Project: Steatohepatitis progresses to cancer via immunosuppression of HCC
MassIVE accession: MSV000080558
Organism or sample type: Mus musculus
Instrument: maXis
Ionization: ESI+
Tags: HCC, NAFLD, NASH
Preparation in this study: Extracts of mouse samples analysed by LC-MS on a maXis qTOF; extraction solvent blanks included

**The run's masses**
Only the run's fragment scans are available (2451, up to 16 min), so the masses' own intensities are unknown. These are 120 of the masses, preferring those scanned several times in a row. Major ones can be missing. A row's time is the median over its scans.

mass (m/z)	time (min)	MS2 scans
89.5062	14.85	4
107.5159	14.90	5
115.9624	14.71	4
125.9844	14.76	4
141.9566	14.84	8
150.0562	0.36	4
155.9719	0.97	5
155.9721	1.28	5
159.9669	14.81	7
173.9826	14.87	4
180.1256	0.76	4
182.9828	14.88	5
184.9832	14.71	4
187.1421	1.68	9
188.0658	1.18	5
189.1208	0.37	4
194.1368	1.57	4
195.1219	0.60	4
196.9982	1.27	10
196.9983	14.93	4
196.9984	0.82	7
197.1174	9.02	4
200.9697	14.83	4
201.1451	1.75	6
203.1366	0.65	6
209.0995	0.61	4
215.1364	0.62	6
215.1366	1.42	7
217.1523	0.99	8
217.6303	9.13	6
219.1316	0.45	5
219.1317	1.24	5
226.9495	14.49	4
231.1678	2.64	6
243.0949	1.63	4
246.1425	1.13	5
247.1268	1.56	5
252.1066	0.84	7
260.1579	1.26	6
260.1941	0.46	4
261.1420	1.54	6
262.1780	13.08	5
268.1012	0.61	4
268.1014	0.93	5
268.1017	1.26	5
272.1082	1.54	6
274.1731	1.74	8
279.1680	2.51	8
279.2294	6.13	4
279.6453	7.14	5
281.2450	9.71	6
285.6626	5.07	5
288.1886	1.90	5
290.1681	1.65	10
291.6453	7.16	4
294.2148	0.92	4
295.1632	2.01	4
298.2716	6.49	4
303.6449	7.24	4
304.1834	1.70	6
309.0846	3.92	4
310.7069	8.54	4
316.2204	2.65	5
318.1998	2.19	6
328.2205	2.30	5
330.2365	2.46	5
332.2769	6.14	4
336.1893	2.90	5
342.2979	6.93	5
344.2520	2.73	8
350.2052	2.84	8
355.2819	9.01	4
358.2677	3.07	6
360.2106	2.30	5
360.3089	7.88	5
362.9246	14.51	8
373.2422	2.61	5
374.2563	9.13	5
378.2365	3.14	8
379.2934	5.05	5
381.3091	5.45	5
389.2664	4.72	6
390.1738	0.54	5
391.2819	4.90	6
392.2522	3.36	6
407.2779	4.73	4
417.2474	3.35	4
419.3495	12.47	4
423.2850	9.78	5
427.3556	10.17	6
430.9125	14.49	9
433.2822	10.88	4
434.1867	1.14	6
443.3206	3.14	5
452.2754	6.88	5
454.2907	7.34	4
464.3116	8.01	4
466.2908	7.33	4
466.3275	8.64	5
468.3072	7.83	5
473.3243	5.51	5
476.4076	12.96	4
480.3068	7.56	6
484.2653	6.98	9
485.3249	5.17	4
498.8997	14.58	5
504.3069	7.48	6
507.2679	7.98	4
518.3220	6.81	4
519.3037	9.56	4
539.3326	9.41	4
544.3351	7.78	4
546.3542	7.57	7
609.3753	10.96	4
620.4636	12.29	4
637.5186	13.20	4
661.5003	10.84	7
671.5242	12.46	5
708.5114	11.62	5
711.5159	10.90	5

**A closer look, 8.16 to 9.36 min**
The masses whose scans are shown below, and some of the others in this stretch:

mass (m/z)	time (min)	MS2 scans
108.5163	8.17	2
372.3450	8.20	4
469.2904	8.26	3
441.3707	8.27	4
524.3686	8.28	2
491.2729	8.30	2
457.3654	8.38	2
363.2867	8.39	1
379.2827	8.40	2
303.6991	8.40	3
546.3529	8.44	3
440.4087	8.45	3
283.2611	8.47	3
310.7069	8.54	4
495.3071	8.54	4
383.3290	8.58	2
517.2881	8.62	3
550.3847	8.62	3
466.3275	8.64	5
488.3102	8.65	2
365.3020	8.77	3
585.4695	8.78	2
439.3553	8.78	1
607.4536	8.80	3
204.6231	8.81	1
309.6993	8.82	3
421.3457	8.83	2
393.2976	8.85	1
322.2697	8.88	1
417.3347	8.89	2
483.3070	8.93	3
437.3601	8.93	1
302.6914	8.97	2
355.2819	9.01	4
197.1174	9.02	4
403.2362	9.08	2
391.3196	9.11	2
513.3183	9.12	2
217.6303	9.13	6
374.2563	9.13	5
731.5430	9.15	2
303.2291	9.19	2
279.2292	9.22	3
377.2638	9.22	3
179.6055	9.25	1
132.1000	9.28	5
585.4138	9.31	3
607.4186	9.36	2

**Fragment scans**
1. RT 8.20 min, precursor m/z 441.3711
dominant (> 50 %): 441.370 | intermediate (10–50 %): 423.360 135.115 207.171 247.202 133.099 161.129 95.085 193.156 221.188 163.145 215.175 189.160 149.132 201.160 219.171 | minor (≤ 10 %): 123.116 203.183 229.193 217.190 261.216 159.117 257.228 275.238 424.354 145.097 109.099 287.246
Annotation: Composition C30H49O2+; not identified further.

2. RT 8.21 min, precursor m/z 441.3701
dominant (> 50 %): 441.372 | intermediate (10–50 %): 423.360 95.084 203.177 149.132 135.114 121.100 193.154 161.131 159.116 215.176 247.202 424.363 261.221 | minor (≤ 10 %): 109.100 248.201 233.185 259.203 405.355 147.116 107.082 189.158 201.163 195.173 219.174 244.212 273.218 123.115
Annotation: Composition C30H49O2+; not identified further.
Fragment ions:
  95.084 C7H11+
  109.100 C8H13+
  121.100 C9H13+
  123.115 C9H15+
  147.116 C11H15+
  149.132 C11H17+
  159.116 C12H15+
  195.173 C13H23O+
  201.163 C15H21+
  203.177 C15H23+
  219.174 C15H23O+
  259.203 C18H27O+
  261.221 C18H29O+
  405.355 C30H45+ (2 H2O lost)
  423.360 C30H47O+ (H2O lost)
  441.372 precursor

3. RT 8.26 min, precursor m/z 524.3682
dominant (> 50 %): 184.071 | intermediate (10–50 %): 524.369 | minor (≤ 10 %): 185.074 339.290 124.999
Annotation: Composition C26H55NO7P+; not identified further. Class: Glycerophospholipids.
Fragment ions:
  339.290 C21H39O3+
  524.369 precursor

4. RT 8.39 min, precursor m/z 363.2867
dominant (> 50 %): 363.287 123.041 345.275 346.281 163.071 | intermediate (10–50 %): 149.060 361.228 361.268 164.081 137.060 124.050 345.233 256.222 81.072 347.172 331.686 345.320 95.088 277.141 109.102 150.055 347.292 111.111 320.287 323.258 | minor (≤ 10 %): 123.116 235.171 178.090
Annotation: Composition C23H39O3+; not identified further. This scan alone may not settle the call.

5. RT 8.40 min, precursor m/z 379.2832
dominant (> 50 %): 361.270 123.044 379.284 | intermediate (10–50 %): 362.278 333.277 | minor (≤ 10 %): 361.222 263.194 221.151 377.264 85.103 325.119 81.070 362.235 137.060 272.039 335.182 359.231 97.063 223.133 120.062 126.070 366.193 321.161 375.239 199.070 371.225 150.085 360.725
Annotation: Ion C23H39O4+, likely [M+H]+ of C23H38O4; structure open.
Structure candidates for C23H38O4 [M+H]+, most likely first:
  17-(3,5-dihydroxyphenyl)heptadecanoic acid, O=C(O)CCCCCCCCCCCCCCCCc1cc(O)cc(O)c1 (in silico) (10%)
  not listed (90%)
Fragment ions:
  81.070 C6H9+
  85.103 C6H13+
  97.063 C6H9O+
  123.044 C7H7O2+
  137.060 C8H9O2+
  223.133 C13H19O3+
  333.277 C22H37O2+ (CH2O2 lost)
  361.270 C23H37O3+ (H2O lost)
  379.284 precursor

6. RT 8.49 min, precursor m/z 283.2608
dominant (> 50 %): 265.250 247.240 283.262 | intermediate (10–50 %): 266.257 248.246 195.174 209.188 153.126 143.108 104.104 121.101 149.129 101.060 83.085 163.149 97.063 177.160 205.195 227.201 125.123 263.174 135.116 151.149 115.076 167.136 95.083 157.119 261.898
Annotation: Best ion formula, uncertain: C18H35O2+.
Fragment ions:
  83.085 C6H11+
  97.063 C6H9O+
  101.060 C5H9O2+
  115.076 C6H11O2+
  121.101 C9H13+
  135.116 C10H15+
  151.149 C11H19+
  153.126 C10H17O+
  195.174 C13H23O+ (C5H12O lost)
  205.195 C15H25+
  209.188 C14H25O+ (C4H10O lost)
  227.201 C14H27O2+ (C4H8 lost)
  247.240 C18H31+ (2 H2O lost)
  265.250 C18H33O+ (H2O lost)
  283.262 precursor

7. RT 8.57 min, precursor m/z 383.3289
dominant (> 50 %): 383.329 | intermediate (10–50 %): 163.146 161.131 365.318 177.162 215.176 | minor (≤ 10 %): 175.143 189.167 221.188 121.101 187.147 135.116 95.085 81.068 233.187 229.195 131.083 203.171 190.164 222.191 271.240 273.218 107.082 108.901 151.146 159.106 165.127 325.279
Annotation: Composition C27H43O+; not identified further.
Fragment ions:
  95.085 C7H11+
  121.101 C9H13+
  135.116 C10H15+
  151.146 C11H19+
  161.131 C12H17+
  163.146 C12H19+
  165.127 C11H17O+
  177.162 C13H21+
  187.147 C14H19+
  221.188 C15H25O+
  229.195 C17H25+
  271.240 C20H31+
  365.318 C27H41+ (H2O lost)
  383.329 precursor

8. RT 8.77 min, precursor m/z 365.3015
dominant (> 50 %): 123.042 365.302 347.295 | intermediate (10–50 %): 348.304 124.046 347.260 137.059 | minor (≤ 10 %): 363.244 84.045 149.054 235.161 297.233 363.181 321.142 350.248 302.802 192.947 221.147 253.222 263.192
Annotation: Composition C23H41O3+; not identified further. This scan alone may not settle the call.

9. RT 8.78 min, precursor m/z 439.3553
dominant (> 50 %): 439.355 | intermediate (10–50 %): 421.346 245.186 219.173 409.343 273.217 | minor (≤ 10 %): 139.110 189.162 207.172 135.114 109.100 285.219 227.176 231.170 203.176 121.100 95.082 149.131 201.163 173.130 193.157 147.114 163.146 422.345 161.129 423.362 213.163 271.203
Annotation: Composition C30H47O2+; not identified further.

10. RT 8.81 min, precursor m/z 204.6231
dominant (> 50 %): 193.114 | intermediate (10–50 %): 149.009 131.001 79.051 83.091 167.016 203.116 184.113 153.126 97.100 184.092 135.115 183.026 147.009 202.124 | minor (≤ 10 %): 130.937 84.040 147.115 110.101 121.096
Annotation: Unassigned.

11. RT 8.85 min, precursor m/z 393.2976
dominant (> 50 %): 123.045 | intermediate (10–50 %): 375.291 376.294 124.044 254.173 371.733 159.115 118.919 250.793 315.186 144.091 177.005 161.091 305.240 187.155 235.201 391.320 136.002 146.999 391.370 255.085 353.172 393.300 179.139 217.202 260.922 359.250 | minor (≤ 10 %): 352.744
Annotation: Best ion formula, uncertain: C24H41O4+. This scan alone may not settle the call. Much of the strong signal is not assigned to this ion.

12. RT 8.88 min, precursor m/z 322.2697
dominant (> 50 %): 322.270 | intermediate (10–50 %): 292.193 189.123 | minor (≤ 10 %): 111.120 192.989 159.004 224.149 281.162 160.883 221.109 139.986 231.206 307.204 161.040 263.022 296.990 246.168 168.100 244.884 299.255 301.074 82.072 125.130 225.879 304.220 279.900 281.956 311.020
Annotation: Best ion formula, uncertain: C18H37NNaO2+. This ion alone may not settle the call.

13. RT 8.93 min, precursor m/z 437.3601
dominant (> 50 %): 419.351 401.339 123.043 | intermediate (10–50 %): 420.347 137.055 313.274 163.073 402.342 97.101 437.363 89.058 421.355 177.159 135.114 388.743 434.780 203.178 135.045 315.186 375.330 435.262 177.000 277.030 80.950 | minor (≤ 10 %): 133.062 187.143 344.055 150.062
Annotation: Best ion formula, uncertain: C27H49O4+.
Fragment ions:
  97.101 C7H13+
  123.043 C7H7O2+
  135.045 C8H7O2+
  203.178 C15H23+
  313.274 C19H37O3+
  401.339 C27H45O2+ (2 H2O lost)
  419.351 C27H47O3+ (H2O lost)
  437.363 precursor

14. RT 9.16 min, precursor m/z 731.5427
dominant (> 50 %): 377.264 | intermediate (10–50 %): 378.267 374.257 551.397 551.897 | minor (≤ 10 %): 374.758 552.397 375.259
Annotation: Composition C42H76NaO8+; not identified further.

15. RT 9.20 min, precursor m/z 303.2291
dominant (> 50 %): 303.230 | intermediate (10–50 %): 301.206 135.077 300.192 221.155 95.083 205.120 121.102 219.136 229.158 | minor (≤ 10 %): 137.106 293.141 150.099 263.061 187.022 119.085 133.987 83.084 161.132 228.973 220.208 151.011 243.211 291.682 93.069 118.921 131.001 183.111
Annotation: Composition C20H31O2+; not identified further. This scan alone may not settle the call.

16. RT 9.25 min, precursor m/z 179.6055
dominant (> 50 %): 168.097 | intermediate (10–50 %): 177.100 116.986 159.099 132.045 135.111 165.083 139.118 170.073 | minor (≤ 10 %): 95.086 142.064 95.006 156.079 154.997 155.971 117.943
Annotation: Not annotated.

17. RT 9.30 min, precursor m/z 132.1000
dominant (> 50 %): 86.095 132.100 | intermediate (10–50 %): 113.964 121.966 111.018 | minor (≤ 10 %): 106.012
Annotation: Neutral losses: CH2O2 to 86.095. Fragments with one fitting formula: 86.095 C5H12N+.

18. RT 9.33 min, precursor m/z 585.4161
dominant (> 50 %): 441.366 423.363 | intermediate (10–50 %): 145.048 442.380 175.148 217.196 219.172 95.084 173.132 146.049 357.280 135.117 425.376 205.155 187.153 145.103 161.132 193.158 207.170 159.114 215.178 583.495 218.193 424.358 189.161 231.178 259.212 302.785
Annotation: Best ion formula, uncertain: C36H57O6+.
Fragment ions:
  95.084 C7H11+
  135.117 C10H15+
  145.048 C6H9O4+
  161.132 C12H17+
  173.132 C13H17+
  175.148 C13H19+
  193.158 C13H21O+
  215.178 C16H23+
  217.196 C16H25+
  219.172 C15H23O+
  357.280 C24H37O2+
  423.363 C30H47O+
  425.376 C30H49O+

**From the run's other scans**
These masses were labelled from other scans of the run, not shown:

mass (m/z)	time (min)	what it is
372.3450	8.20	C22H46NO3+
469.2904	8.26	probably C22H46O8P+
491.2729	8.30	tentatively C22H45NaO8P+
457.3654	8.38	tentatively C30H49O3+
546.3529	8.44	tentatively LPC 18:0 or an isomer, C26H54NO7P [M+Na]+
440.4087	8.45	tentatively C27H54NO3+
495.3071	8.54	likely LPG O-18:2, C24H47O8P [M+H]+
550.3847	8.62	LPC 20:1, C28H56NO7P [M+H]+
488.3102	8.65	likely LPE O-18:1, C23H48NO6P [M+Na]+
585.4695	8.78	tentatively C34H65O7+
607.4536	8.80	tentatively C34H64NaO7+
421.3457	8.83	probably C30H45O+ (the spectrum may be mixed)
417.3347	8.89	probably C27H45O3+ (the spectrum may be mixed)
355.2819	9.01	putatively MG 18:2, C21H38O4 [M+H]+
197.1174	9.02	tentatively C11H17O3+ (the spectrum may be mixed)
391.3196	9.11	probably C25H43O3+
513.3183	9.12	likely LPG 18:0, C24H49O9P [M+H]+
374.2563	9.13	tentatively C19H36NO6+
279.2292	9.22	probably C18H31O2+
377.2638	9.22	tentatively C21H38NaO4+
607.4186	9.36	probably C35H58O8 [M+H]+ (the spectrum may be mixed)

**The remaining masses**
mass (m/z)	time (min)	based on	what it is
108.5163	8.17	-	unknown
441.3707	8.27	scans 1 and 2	probably C30H49O2+
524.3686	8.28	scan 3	C26H55NO7P+
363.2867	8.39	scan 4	probably C23H39O3+
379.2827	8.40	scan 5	probably C23H38O4 [M+H]+
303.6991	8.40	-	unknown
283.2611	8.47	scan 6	tentatively C18H35O2+
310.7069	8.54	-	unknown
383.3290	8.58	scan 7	C27H43O+
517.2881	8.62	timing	probably [M+Na]+ of the molecule that gives 495.3071 (likely LPG O-18:2)
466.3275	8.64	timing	probably [M+H]+ of the molecule that gives 488.3102 (likely LPE O-18:1)
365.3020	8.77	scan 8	probably C23H41O3+
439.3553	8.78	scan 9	probably C30H47O2+
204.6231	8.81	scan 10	unknown
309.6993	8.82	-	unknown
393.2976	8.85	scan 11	tentatively C24H41O4+ (the spectrum may be mixed)
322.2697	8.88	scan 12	tentatively C18H37NNaO2+
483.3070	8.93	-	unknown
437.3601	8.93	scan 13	tentatively C27H49O4+
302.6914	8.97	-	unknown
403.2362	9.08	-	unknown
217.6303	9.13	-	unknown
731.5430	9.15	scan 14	C42H76NaO8+
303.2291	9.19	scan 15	probably C20H31O2+
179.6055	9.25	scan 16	unknown
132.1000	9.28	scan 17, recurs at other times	unknown (perhaps background, or a peak's tail)
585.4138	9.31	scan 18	tentatively C36H57O6+

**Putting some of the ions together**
- At 8.54 min, 2 masses probably come from one molecule, likely LPG O-18:2 (C24H47O8P): 495.3071 [M+H]+ and 517.2881 [M+Na]+.
- At 8.65 min, 2 masses probably come from one molecule, likely LPE O-18:1 (C23H48NO6P): 488.3102 [M+Na]+ and 466.3275 [M+H]+.